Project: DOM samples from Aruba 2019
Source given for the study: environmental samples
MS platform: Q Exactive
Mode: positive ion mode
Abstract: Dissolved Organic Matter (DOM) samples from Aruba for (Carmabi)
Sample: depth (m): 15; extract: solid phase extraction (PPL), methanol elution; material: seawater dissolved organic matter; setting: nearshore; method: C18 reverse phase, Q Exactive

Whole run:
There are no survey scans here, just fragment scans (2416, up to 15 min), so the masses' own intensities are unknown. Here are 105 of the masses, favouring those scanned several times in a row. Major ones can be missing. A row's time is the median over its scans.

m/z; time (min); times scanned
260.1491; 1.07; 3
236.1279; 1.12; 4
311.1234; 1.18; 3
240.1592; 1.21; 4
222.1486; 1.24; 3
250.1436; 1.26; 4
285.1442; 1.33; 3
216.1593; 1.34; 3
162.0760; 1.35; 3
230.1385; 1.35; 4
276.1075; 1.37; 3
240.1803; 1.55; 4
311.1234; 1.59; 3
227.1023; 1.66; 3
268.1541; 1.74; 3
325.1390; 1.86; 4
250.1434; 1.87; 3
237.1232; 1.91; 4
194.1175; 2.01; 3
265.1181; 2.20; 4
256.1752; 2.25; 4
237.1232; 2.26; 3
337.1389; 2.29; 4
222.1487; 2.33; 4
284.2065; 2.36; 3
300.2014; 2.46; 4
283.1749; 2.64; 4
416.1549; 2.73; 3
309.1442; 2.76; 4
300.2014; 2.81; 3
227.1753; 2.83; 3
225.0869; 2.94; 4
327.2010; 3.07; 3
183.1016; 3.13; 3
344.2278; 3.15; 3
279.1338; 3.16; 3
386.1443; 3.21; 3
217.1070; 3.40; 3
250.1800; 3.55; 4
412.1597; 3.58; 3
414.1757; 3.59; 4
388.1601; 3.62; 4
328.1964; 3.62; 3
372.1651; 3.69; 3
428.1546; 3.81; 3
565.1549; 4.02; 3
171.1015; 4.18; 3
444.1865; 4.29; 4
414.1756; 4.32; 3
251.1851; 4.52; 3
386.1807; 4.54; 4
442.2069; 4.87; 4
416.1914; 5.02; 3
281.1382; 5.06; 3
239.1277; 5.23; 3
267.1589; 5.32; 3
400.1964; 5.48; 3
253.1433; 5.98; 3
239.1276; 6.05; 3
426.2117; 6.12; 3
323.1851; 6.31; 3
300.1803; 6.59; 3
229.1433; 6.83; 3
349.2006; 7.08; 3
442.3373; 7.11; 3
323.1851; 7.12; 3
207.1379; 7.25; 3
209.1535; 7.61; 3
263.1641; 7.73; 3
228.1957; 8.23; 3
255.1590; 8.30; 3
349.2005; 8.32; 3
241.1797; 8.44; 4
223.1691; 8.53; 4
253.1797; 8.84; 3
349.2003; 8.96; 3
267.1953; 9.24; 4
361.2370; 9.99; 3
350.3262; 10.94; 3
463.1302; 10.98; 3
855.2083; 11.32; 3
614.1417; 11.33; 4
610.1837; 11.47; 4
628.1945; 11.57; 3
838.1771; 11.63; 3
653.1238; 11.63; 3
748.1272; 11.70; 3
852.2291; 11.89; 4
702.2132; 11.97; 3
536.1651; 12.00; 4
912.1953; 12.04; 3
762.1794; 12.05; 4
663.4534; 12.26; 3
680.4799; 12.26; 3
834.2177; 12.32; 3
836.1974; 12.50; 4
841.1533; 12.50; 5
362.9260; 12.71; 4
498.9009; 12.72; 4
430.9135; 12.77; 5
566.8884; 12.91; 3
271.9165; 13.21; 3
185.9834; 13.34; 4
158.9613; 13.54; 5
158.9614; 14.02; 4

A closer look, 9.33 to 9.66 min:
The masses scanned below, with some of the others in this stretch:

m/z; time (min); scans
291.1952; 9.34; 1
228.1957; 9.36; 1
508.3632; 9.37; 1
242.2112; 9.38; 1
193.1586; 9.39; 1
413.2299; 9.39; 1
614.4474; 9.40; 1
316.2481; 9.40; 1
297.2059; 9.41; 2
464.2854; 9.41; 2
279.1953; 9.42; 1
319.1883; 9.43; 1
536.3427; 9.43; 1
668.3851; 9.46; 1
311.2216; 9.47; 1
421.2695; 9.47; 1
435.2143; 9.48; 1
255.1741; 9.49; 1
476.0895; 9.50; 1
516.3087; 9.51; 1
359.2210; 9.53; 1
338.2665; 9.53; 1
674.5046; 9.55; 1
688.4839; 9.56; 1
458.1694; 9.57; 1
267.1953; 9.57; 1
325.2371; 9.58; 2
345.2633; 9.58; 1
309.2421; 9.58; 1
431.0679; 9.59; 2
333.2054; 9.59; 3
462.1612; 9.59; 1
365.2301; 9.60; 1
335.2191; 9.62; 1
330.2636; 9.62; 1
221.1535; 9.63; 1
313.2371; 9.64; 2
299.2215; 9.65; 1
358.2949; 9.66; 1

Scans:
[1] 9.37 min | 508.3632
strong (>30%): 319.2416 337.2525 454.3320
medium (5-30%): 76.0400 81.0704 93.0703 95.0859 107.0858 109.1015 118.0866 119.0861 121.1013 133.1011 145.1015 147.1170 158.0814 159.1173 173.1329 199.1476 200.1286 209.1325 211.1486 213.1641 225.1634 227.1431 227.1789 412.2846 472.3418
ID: Ion formula C29H50NO6+; adduct and structure open. Confidence 1.00.
Annotated peaks:
76.0400 C2H6NO2+
81.0704 C6H9+
93.0703 C7H9+
95.0859 C7H11+
107.0858 C8H11+
109.1015 C8H13+
118.0866 C5H12NO2+
119.0861 C9H11+
121.1013 C9H13+
133.1011 C10H13+
145.1015 C11H13+
147.1170 C11H15+
158.0814 C7H12NO3+
159.1173 C12H15+
173.1329 C13H17+
199.1476 C15H19+
200.1286 C10H18NO3+
209.1325 C16H17+
211.1486 C16H19+
213.1641 C16H21+
225.1634 C17H21+
227.1431 C16H19O+
227.1789 C17H23+
412.2846 C26H38NO3+
454.3320 C29H44NO3+ (loss of 3 H2O)
472.3418 C29H46NO4+ (loss of 2 H2O)

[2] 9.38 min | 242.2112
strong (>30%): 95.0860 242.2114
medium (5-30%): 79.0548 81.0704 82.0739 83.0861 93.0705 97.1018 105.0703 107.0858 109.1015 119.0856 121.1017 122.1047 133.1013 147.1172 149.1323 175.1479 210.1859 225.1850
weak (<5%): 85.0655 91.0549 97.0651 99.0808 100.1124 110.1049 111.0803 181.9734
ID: Tentatively methyl (Z)-13-aminotridec-8-enoate, COC(=O)CCCCCCC=CCCCCN or a related isomer (C14H27NO2, [M+H]+). Confidence 0.53.
Annotated peaks:
79.0548 C6H7+
81.0704 C6H9+
83.0861 C6H11+
85.0655 C5H9O+
91.0549 C7H7+
93.0705 C7H9+
95.0860 C7H11+
97.0651 C6H9O+
97.1018 C7H13+
99.0808 C6H11O+
100.1124 C6H14N+
105.0703 C8H9+
107.0858 C8H11+
109.1015 C8H13+
111.0803 C7H11O+
119.0856 C9H11+
121.1017 C9H13+
133.1013 C10H13+
147.1172 C11H15+
149.1323 C11H17+
175.1479 C13H19+
210.1859 C13H24NO+ (loss of CH4O)
225.1850 C14H25O2+ (loss of NH3)
242.2114 C14H28NO2+ (precursor)

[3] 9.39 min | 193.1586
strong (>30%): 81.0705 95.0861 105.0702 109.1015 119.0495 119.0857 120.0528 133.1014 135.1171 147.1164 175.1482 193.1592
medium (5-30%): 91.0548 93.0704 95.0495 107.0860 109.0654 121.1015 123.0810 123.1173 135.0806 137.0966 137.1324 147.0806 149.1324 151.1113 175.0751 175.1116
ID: Ion formula C13H21O+; adduct and structure open. Possibly formed in the source. Confidence 1.00.
Annotated peaks:
81.0705 C6H9+
91.0548 C7H7+
93.0704 C7H9+
95.0495 C6H7O+ (loss of C7H14)
95.0861 C7H11+ (loss of C6H10O)
105.0702 C8H9+ (loss of C5H12O)
107.0860 C8H11+ (loss of C5H10O)
109.0654 C7H9O+ (loss of C6H12)
109.1015 C8H13+ (loss of C5H8O)
119.0857 C9H11+ (loss of C4H10O)
121.1015 C9H13+ (loss of C4H8O)
123.0810 C8H11O+ (loss of C5H10)
123.1173 C9H15+ (loss of C4H6O)
133.1014 C10H13+ (loss of C3H8O)
135.0806 C9H11O+ (loss of C4H10)
135.1171 C10H15+ (loss of C3H6O)
137.0966 C9H13O+ (loss of C4H8)
137.1324 C10H17+ (loss of C3H4O)
147.1164 C11H15+ (loss of C2H6O)
149.1324 C11H17+ (loss of C2H4O)
151.1113 C10H15O+ (loss of C3H6)
175.1482 C13H19+ (loss of H2O)
193.1592 C13H21O+ (precursor)

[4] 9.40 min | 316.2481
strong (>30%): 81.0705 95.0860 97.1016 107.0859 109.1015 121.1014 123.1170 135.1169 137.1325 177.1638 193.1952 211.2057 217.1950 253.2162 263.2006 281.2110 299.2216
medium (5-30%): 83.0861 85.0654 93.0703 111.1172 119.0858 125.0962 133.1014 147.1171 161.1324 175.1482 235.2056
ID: Ion C17H34NO4+, likely [M+NH4]+ of C17H30O4; structure open. Confidence 0.99.
Annotated peaks:
81.0705 C6H9+
83.0861 C6H11+
85.0654 C5H9O+
93.0703 C7H9+
95.0860 C7H11+
97.1016 C7H13+
107.0859 C8H11+
109.1015 C8H13+
111.1172 C8H15+
119.0858 C9H11+
121.1014 C9H13+
123.1170 C9H15+
125.0962 C8H13O+
133.1014 C10H13+
135.1169 C10H15+
137.1325 C10H17+
147.1171 C11H15+
161.1324 C12H17+
193.1952 C14H25+
211.2057 C14H27O+
217.1950 C16H25+
235.2056 C16H27O+
253.2162 C16H29O2+ (loss of CH5NO2)
263.2006 C17H27O2+ (loss of 2 H2O + NH3)
281.2110 C17H29O3+ (loss of H2O + NH3)
299.2216 C17H31O4+ (loss of NH3)

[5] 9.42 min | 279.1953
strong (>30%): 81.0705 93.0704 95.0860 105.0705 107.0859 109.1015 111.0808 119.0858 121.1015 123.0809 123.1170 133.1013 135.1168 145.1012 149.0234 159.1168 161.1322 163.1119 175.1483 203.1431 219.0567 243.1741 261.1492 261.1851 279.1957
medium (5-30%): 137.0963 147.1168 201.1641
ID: Ion formula C17H27O3+; adduct and structure open. Confidence 0.99.
Annotated peaks:
81.0705 C6H9+
93.0704 C7H9+
95.0860 C7H11+
105.0705 C8H9+
107.0859 C8H11+
109.1015 C8H13+
111.0808 C7H11O+
119.0858 C9H11+
121.1015 C9H13+
123.0809 C8H11O+
123.1170 C9H15+
133.1013 C10H13+
135.1168 C10H15+
137.0963 C9H13O+
145.1012 C11H13+
147.1168 C11H15+
159.1168 C12H15+
161.1322 C12H17+
163.1119 C11H15O+
175.1483 C13H19+
201.1641 C15H21+ (loss of C2H6O3)
203.1431 C14H19O+ (loss of C3H8O2)
243.1741 C17H23O+ (loss of 2 H2O)
261.1851 C17H25O2+ (loss of H2O)
279.1957 C17H27O3+ (precursor)

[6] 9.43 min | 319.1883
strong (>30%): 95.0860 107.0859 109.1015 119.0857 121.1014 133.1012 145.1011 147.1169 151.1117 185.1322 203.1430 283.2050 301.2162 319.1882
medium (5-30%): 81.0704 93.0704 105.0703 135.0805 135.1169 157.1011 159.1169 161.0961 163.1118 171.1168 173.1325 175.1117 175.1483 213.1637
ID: Ion formula C17H28NaO4+; adduct and structure open. This ion alone may not settle the call. Confidence 0.95.
Annotated peaks:
81.0704 C6H9+
93.0704 C7H9+
95.0860 C7H11+
105.0703 C8H9+
107.0859 C8H11+
109.1015 C8H13+
119.0857 C9H11+
121.1014 C9H13+
133.1012 C10H13+
135.0805 C9H11O+
135.1169 C10H15+
145.1011 C11H13+
147.1169 C11H15+
151.1117 C10H15O+
157.1011 C12H13+
159.1169 C12H15+
161.0961 C11H13O+
163.1118 C11H15O+
171.1168 C13H15+
173.1325 C13H17+
175.1117 C12H15O+
175.1483 C13H19+
185.1322 C14H17+
203.1430 C14H19O+
213.1637 C16H21+
319.1882 C17H28NaO4+ (precursor)

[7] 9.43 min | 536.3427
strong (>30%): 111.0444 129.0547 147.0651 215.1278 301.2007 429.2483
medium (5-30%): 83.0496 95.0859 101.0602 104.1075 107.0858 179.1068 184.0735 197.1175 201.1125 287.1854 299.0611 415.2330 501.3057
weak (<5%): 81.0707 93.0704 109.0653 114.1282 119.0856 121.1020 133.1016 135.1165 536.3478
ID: Ion C26H50NO10+, likely [M+NH4]+ of C26H46O10; structure open. Confidence 0.95.
Annotated peaks:
81.0707 C6H9+
83.0496 C5H7O+
95.0859 C7H11+
101.0602 C5H9O2+
107.0858 C8H11+
111.0444 C6H7O2+
119.0856 C9H11+
121.1020 C9H13+
129.0547 C6H9O3+
133.1016 C10H13+
135.1165 C10H15+
147.0651 C6H11O4+
179.1068 C11H15O2+
197.1175 C11H17O3+
201.1125 C10H17O4+
215.1278 C11H19O4+
287.1854 C15H27O5+
301.2007 C16H29O5+
501.3057 C26H45O9+ (loss of H2O + NH3)
536.3478 C26H50NO10+ (precursor)

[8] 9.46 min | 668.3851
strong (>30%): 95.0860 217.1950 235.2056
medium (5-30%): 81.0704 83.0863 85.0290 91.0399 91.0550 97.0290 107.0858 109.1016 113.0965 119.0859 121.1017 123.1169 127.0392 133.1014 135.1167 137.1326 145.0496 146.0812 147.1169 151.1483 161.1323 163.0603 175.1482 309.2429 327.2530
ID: Tentative composition C31H58NO14+.
Annotated peaks:
81.0704 C6H9+
83.0863 C6H11+
85.0290 C4H5O2+
91.0399 C3H7O3+
91.0550 C7H7+
95.0860 C7H11+
97.0290 C5H5O2+
107.0858 C8H11+
109.1016 C8H13+
113.0965 C7H13O+
119.0859 C9H11+
121.1017 C9H13+
123.1169 C9H15+
127.0392 C6H7O3+
133.1014 C10H13+
135.1167 C10H15+
137.1326 C10H17+
145.0496 C6H9O4+
147.1169 C11H15+
151.1483 C11H19+
161.1323 C12H17+
163.0603 C6H11O5+
175.1482 C13H19+
217.1950 C16H25+
235.2056 C16H27O+
309.2429 C19H33O3+
327.2530 C19H35O4+

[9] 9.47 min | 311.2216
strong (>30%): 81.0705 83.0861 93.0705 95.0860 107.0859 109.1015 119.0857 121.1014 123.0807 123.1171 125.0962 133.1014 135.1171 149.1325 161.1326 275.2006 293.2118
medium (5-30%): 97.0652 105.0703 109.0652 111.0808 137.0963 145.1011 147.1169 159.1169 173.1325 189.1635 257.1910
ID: Ion formula C18H31O4+; adduct and structure open. Confidence 1.00.
Annotated peaks:
81.0705 C6H9+
83.0861 C6H11+
93.0705 C7H9+
95.0860 C7H11+
97.0652 C6H9O+
105.0703 C8H9+
107.0859 C8H11+
109.0652 C7H9O+
109.1015 C8H13+
111.0808 C7H11O+
119.0857 C9H11+
121.1014 C9H13+
123.0807 C8H11O+
123.1171 C9H15+
125.0962 C8H13O+
133.1014 C10H13+
135.1171 C10H15+
137.0963 C9H13O+
145.1011 C11H13+
147.1169 C11H15+
149.1325 C11H17+
159.1169 C12H15+
161.1326 C12H17+
189.1635 C14H21+
257.1910 C18H25O+ (loss of 3 H2O)
275.2006 C18H27O2+ (loss of 2 H2O)
293.2118 C18H29O3+ (loss of H2O)

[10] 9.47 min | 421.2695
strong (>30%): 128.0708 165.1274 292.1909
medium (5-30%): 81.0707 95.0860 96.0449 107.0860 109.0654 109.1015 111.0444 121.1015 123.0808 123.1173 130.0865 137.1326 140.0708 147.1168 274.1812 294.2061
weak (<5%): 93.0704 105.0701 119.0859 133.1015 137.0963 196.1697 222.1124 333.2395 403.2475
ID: Tentative composition C23H37N2O5+. Confidence 0.53.
Annotated peaks:
81.0707 C6H9+
93.0704 C7H9+
95.0860 C7H11+
96.0449 C5H6NO+
107.0860 C8H11+
109.0654 C7H9O+
109.1015 C8H13+
111.0444 C6H7O2+
119.0859 C9H11+
121.1015 C9H13+
123.0808 C8H11O+
123.1173 C9H15+
128.0708 C6H10NO2+
130.0865 C6H12NO2+
137.1326 C10H17+
140.0708 C7H10NO2+
147.1168 C11H15+
165.1274 C11H17O+
222.1124 C12H16NO3+
274.1812 C17H24NO2+
292.1909 C17H26NO3+
294.2061 C17H28NO3+
333.2395 C16H33N2O5+ (loss of C7H4)

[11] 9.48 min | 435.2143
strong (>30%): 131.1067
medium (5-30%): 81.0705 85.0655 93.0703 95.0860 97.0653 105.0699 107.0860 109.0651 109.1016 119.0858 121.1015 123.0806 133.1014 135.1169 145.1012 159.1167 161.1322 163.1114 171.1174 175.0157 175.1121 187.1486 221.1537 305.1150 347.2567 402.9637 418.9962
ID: Low-mass fragments fit 171.1174 C13H15+, 159.1167 C12H15+, 145.1012 C11H13+, 135.1169 C10H15+, 133.1014 C10H13+, 131.1067 C7H15O2+, 123.0806 C8H11O+, 121.1015 C9H13+, 119.0858 C9H11+, 109.1016 C8H13+, 109.0651 C7H9O+, 107.0860 C8H11+, 105.0699 C8H9+, 97.0653 C6H9O+, 95.0860 C7H11+, 93.0703 C7H9+. Ranked ion formulas (unconfirmed): C20H36O8P+, score 0.22.

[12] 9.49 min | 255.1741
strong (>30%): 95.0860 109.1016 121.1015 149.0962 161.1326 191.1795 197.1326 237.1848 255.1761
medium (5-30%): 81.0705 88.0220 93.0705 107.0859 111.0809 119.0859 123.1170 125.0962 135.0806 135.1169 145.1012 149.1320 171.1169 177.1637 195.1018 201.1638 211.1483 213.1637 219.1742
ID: Tentative composition C18H23O+. Confidence 0.89.
Annotated peaks:
81.0705 C6H9+
93.0705 C7H9+
95.0860 C7H11+
107.0859 C8H11+
109.1016 C8H13+
111.0809 C7H11O+
119.0859 C9H11+
121.1015 C9H13+
123.1170 C9H15+
125.0962 C8H13O+
135.0806 C9H11O+
135.1169 C10H15+
145.1012 C11H13+
149.0962 C10H13O+
149.1320 C11H17+
161.1326 C12H17+ (loss of C6H6O)
171.1169 C13H15+ (loss of C5H8O)
197.1326 C15H17+ (loss of C3H6O)
201.1638 C15H21+ (loss of C3H2O)
211.1483 C16H19+ (loss of C2H4O)
213.1637 C16H21+ (loss of C2H2O)
255.1761 C18H23O+ (precursor)

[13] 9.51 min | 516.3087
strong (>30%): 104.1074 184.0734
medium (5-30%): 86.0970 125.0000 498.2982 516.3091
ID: lysophosphatidylcholine; LPC 18:4; C26H46NO7P; [M+H]+.
Annotated peaks:
86.0970 C5H12N+
104.1074 C5H14NO+
125.0000 C2H6O4P+
184.0734 C5H15NO4P+
498.2982 C26H45NO6P+ (loss of H2O)
516.3091 C26H47NO7P+ (precursor)

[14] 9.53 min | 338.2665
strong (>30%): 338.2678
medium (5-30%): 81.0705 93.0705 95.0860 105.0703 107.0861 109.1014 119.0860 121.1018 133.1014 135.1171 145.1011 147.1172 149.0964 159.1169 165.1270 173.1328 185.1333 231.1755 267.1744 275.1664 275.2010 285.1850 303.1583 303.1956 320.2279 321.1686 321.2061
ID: Ion formula C18H37NNaO3+; adduct and structure open. This ion alone may not settle the call. Confidence 0.95.
Annotated peaks:
81.0705 C6H9+
93.0705 C7H9+
95.0860 C7H11+
105.0703 C8H9+
107.0861 C8H11+
109.1014 C8H13+
119.0860 C9H11+
121.1018 C9H13+
133.1014 C10H13+
135.1171 C10H15+
145.1011 C11H13+
147.1172 C11H15+
149.0964 C10H13O+
159.1169 C12H15+
165.1270 C11H17O+
173.1328 C13H17+
338.2678 C18H37NNaO3+ (precursor)

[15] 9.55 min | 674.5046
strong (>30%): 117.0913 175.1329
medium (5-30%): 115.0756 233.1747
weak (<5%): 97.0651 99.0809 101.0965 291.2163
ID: Likely PPG (11), CC(O)COC(C)COC(C)COC(C)COC(C)COC(C)COC(C)COC(C)COC(C)COC(C)COC(C)CO (C33H68O12, [M+NH4]+). Confidence 0.71.
Annotated peaks:
99.0809 C6H11O+
101.0965 C6H13O+
115.0756 C6H11O2+
117.0913 C6H13O2+
175.1329 C9H19O3+
233.1747 C12H25O4+
Possible structures for C33H68O12 [M+NH4]+ (probability):
PPG (11), CC(O)COC(C)COC(C)COC(C)COC(C)COC(C)COC(C)COC(C)COC(C)COC(C)COC(C)CO: 0.71
other: 0.29

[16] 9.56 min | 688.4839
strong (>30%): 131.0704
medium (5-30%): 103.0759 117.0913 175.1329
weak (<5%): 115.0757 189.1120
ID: Ion C33H70NO13+, likely [M+NH4]+ of C33H66O13; structure open. Confidence 0.98.
Annotated peaks:
103.0759 C5H11O2+
117.0913 C6H13O2+
131.0704 C6H11O3+
175.1329 C9H19O3+
189.1120 C9H17O4+
Possible structures for C33H66O13 [M+NH4]+ (probability):
CC(O)COC(C)COC(C)COC(C)COC(C)COC(C)COC(C)COC(C)COC(C)COC(C)COC(C)C(=O)O (in silico): 0.12
CC(O)COC(C)COC(C)COC(C)COC(C)COC(C)COC(C)COC(C)COC(C)COC(C)COCCC(=O)O: 0.06
other: 0.82

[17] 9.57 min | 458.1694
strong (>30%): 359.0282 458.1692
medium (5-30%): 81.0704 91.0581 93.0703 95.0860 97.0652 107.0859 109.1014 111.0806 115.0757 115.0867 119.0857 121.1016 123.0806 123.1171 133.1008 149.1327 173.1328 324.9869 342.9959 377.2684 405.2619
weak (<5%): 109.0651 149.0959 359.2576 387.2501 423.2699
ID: Low-mass fragments fit 173.1328 C13H17+, 149.1327 C11H17+, 149.0959 C10H13O+, 123.1171 C9H15+, 123.0806 C8H11O+, 121.1016 C9H13+, 119.0857 C9H11+, 115.0867 C5H11N2O+, 115.0757 C6H11O2+, 111.0806 C7H11O+, 109.1014 C8H13+, 109.0651 C7H9O+, 107.0859 C8H11+, 97.0652 C6H9O+, 95.0860 C7H11+, 93.0703 C7H9+, 81.0704 C6H9+.

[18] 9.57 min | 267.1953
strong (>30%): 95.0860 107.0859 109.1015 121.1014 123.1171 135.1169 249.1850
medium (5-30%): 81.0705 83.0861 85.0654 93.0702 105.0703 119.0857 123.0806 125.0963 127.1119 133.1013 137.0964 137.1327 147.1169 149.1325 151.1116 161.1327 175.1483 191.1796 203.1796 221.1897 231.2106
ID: Ion formula C16H27O3+; adduct and structure open. Confidence 1.00.
Annotated peaks:
81.0705 C6H9+
83.0861 C6H11+
85.0654 C5H9O+
93.0702 C7H9+
95.0860 C7H11+
105.0703 C8H9+
107.0859 C8H11+
109.1015 C8H13+
119.0857 C9H11+
121.1014 C9H13+
123.0806 C8H11O+
123.1171 C9H15+
125.0963 C8H13O+
127.1119 C8H15O+
133.1013 C10H13+
135.1169 C10H15+
137.0964 C9H13O+
137.1327 C10H17+
147.1169 C11H15+
149.1325 C11H17+
151.1116 C10H15O+
161.1327 C12H17+
175.1483 C13H19+ (loss of C3H8O3)
191.1796 C14H23+ (loss of C2H4O3)
203.1796 C15H23+ (loss of CH2O2 + H2O)
221.1897 C15H25O+ (loss of CH2O2)
249.1850 C16H25O2+ (loss of H2O)

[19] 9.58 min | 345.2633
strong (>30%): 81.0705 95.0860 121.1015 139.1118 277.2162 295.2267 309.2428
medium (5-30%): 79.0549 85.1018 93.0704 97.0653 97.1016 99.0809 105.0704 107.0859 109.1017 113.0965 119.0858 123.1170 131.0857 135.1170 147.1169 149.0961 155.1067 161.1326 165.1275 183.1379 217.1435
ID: A weak lead: FA 18:1;O3 methyl ester, C19H36O5, [M+H]+. Confidence 0.53.
Annotated peaks:
79.0549 C6H7+
81.0705 C6H9+
85.1018 C6H13+
93.0704 C7H9+
95.0860 C7H11+
97.0653 C6H9O+
97.1016 C7H13+
99.0809 C6H11O+
105.0704 C8H9+
107.0859 C8H11+
109.1017 C8H13+
113.0965 C7H13O+
119.0858 C9H11+
121.1015 C9H13+
123.1170 C9H15+
131.0857 C10H11+
135.1170 C10H15+
139.1118 C9H15O+
147.1169 C11H15+
149.0961 C10H13O+
155.1067 C9H15O2+
161.1326 C12H17+
165.1275 C11H17O+
183.1379 C11H19O2+
217.1435 C11H21O4+
277.2162 C18H29O2+
295.2267 C18H31O3+
309.2428 C19H33O3+ (loss of 2 H2O)

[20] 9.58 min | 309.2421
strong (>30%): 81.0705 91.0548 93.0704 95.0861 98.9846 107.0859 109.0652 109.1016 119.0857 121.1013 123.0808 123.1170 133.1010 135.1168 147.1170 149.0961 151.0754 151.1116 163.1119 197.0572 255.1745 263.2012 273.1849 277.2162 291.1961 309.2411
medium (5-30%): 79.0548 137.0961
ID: Elutes with scan 19, and the two masses fit one molecule, C19H36O5, as [M+H]+ there and [M+H-2H2O]+ here. Without that clue: Mass differences fit CH4O to 277.2162, C2H6O to 263.2012. Low-mass fragments fit 163.1119 C11H15O+, 151.1116 C10H15O+, 149.0961 C10H13O+, 147.1170 C11H15+, 137.0961 C9H13O+, 135.1168 C10H15+, 133.1010 C10H13+, 123.1170 C9H15+, 123.0808 C8H11O+, 121.1013 C9H13+, 119.0857 C9H11+, 109.1016 C8H13+, 109.0652 C7H9O+, 107.0859 C8H11+, 95.0861 C7H11+, 93.0704 C7H9+, 91.0548 C7H7+, 81.0705 C6H9+, 79.0548 C6H7+. Possible markers: 91.0548 (benzyl or tropylium).

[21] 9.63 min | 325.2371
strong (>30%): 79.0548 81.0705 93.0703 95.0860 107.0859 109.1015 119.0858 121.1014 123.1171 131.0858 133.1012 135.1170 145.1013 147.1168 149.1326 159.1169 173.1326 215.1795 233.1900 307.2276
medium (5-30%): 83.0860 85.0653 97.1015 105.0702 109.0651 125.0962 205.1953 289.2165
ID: Likely the lipid MG 16:3 (C19H32O4, [M+H]+). Confidence 0.86.
Annotated peaks:
79.0548 C6H7+
81.0705 C6H9+
83.0860 C6H11+
85.0653 C5H9O+
93.0703 C7H9+
95.0860 C7H11+
97.1015 C7H13+
105.0702 C8H9+
107.0859 C8H11+
109.0651 C7H9O+
109.1015 C8H13+
119.0858 C9H11+
121.1014 C9H13+
123.1171 C9H15+
125.0962 C8H13O+
131.0858 C10H11+
133.1012 C10H13+
135.1170 C10H15+
145.1013 C11H13+
147.1168 C11H15+
149.1326 C11H17+
159.1169 C12H15+
173.1326 C13H17+
205.1953 C15H25+
215.1795 C16H23+
233.1900 C16H25O+ (loss of C3H8O3)
289.2165 C19H29O2+ (loss of 2 H2O)
307.2276 C19H31O3+ (loss of H2O)

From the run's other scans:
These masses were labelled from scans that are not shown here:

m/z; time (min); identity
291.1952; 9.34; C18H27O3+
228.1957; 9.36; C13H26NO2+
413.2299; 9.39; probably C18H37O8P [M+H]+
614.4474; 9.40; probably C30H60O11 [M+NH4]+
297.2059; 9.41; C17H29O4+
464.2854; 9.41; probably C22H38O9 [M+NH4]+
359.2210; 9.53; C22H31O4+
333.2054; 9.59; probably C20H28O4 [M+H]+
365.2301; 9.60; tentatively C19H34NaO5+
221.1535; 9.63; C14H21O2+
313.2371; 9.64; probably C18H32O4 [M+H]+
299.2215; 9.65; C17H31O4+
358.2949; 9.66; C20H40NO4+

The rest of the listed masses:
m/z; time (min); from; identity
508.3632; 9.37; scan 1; C29H50NO6+
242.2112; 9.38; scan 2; tentatively methyl (Z)-13-aminotridec-8-enoate or an isomer, C14H27NO2 [M+H]+
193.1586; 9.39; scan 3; C13H21O+
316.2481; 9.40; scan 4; probably C17H30O4 [M+NH4]+
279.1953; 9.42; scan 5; C17H27O3+
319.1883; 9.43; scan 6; probably C17H28NaO4+
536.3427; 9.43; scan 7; probably C26H46O10 [M+NH4]+
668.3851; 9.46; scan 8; tentatively C31H58NO14+
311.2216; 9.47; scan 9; C18H31O4+
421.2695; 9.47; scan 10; tentatively C23H37N2O5+
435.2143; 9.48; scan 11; unknown
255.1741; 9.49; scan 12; tentatively C18H23O+
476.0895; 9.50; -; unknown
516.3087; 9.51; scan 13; LPC 18:4, C26H46NO7P [M+H]+
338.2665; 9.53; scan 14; probably C18H37NNaO3+
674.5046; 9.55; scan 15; likely PPG (11), C33H68O12 [M+NH4]+, usually a lab contaminant
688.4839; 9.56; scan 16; probably C33H66O13 [M+NH4]+
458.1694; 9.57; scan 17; unknown
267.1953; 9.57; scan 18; C16H27O3+
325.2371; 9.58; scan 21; likely MG 16:3, C19H32O4 [M+H]+
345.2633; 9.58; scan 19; tentatively FA 18:1;O3 methyl ester, C19H36O5 [M+H]+
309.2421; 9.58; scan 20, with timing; probably [M+H-2H2O]+ of the molecule that gives 345.2633 (tentatively FA 18:1;O3 methyl ester)
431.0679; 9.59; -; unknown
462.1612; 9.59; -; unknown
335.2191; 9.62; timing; probably [M+Na]+ of the molecule that gives 313.2371 (C18H32O4)
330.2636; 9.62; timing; probably [M+NH4]+ of the molecule that gives 313.2371 (C18H32O4)

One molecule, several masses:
- At 9.58 min, 2 masses probably come from one molecule, tentatively FA 18:1;O3 methyl ester (C19H36O5): 345.2633 [M+H]+ and 309.2421 [M+H-2H2O]+.
- At 9.64 min, 3 masses probably come from one molecule, C18H32O4: 313.2371 [M+H]+, 335.2191 [M+Na]+ and 330.2636 [M+NH4]+.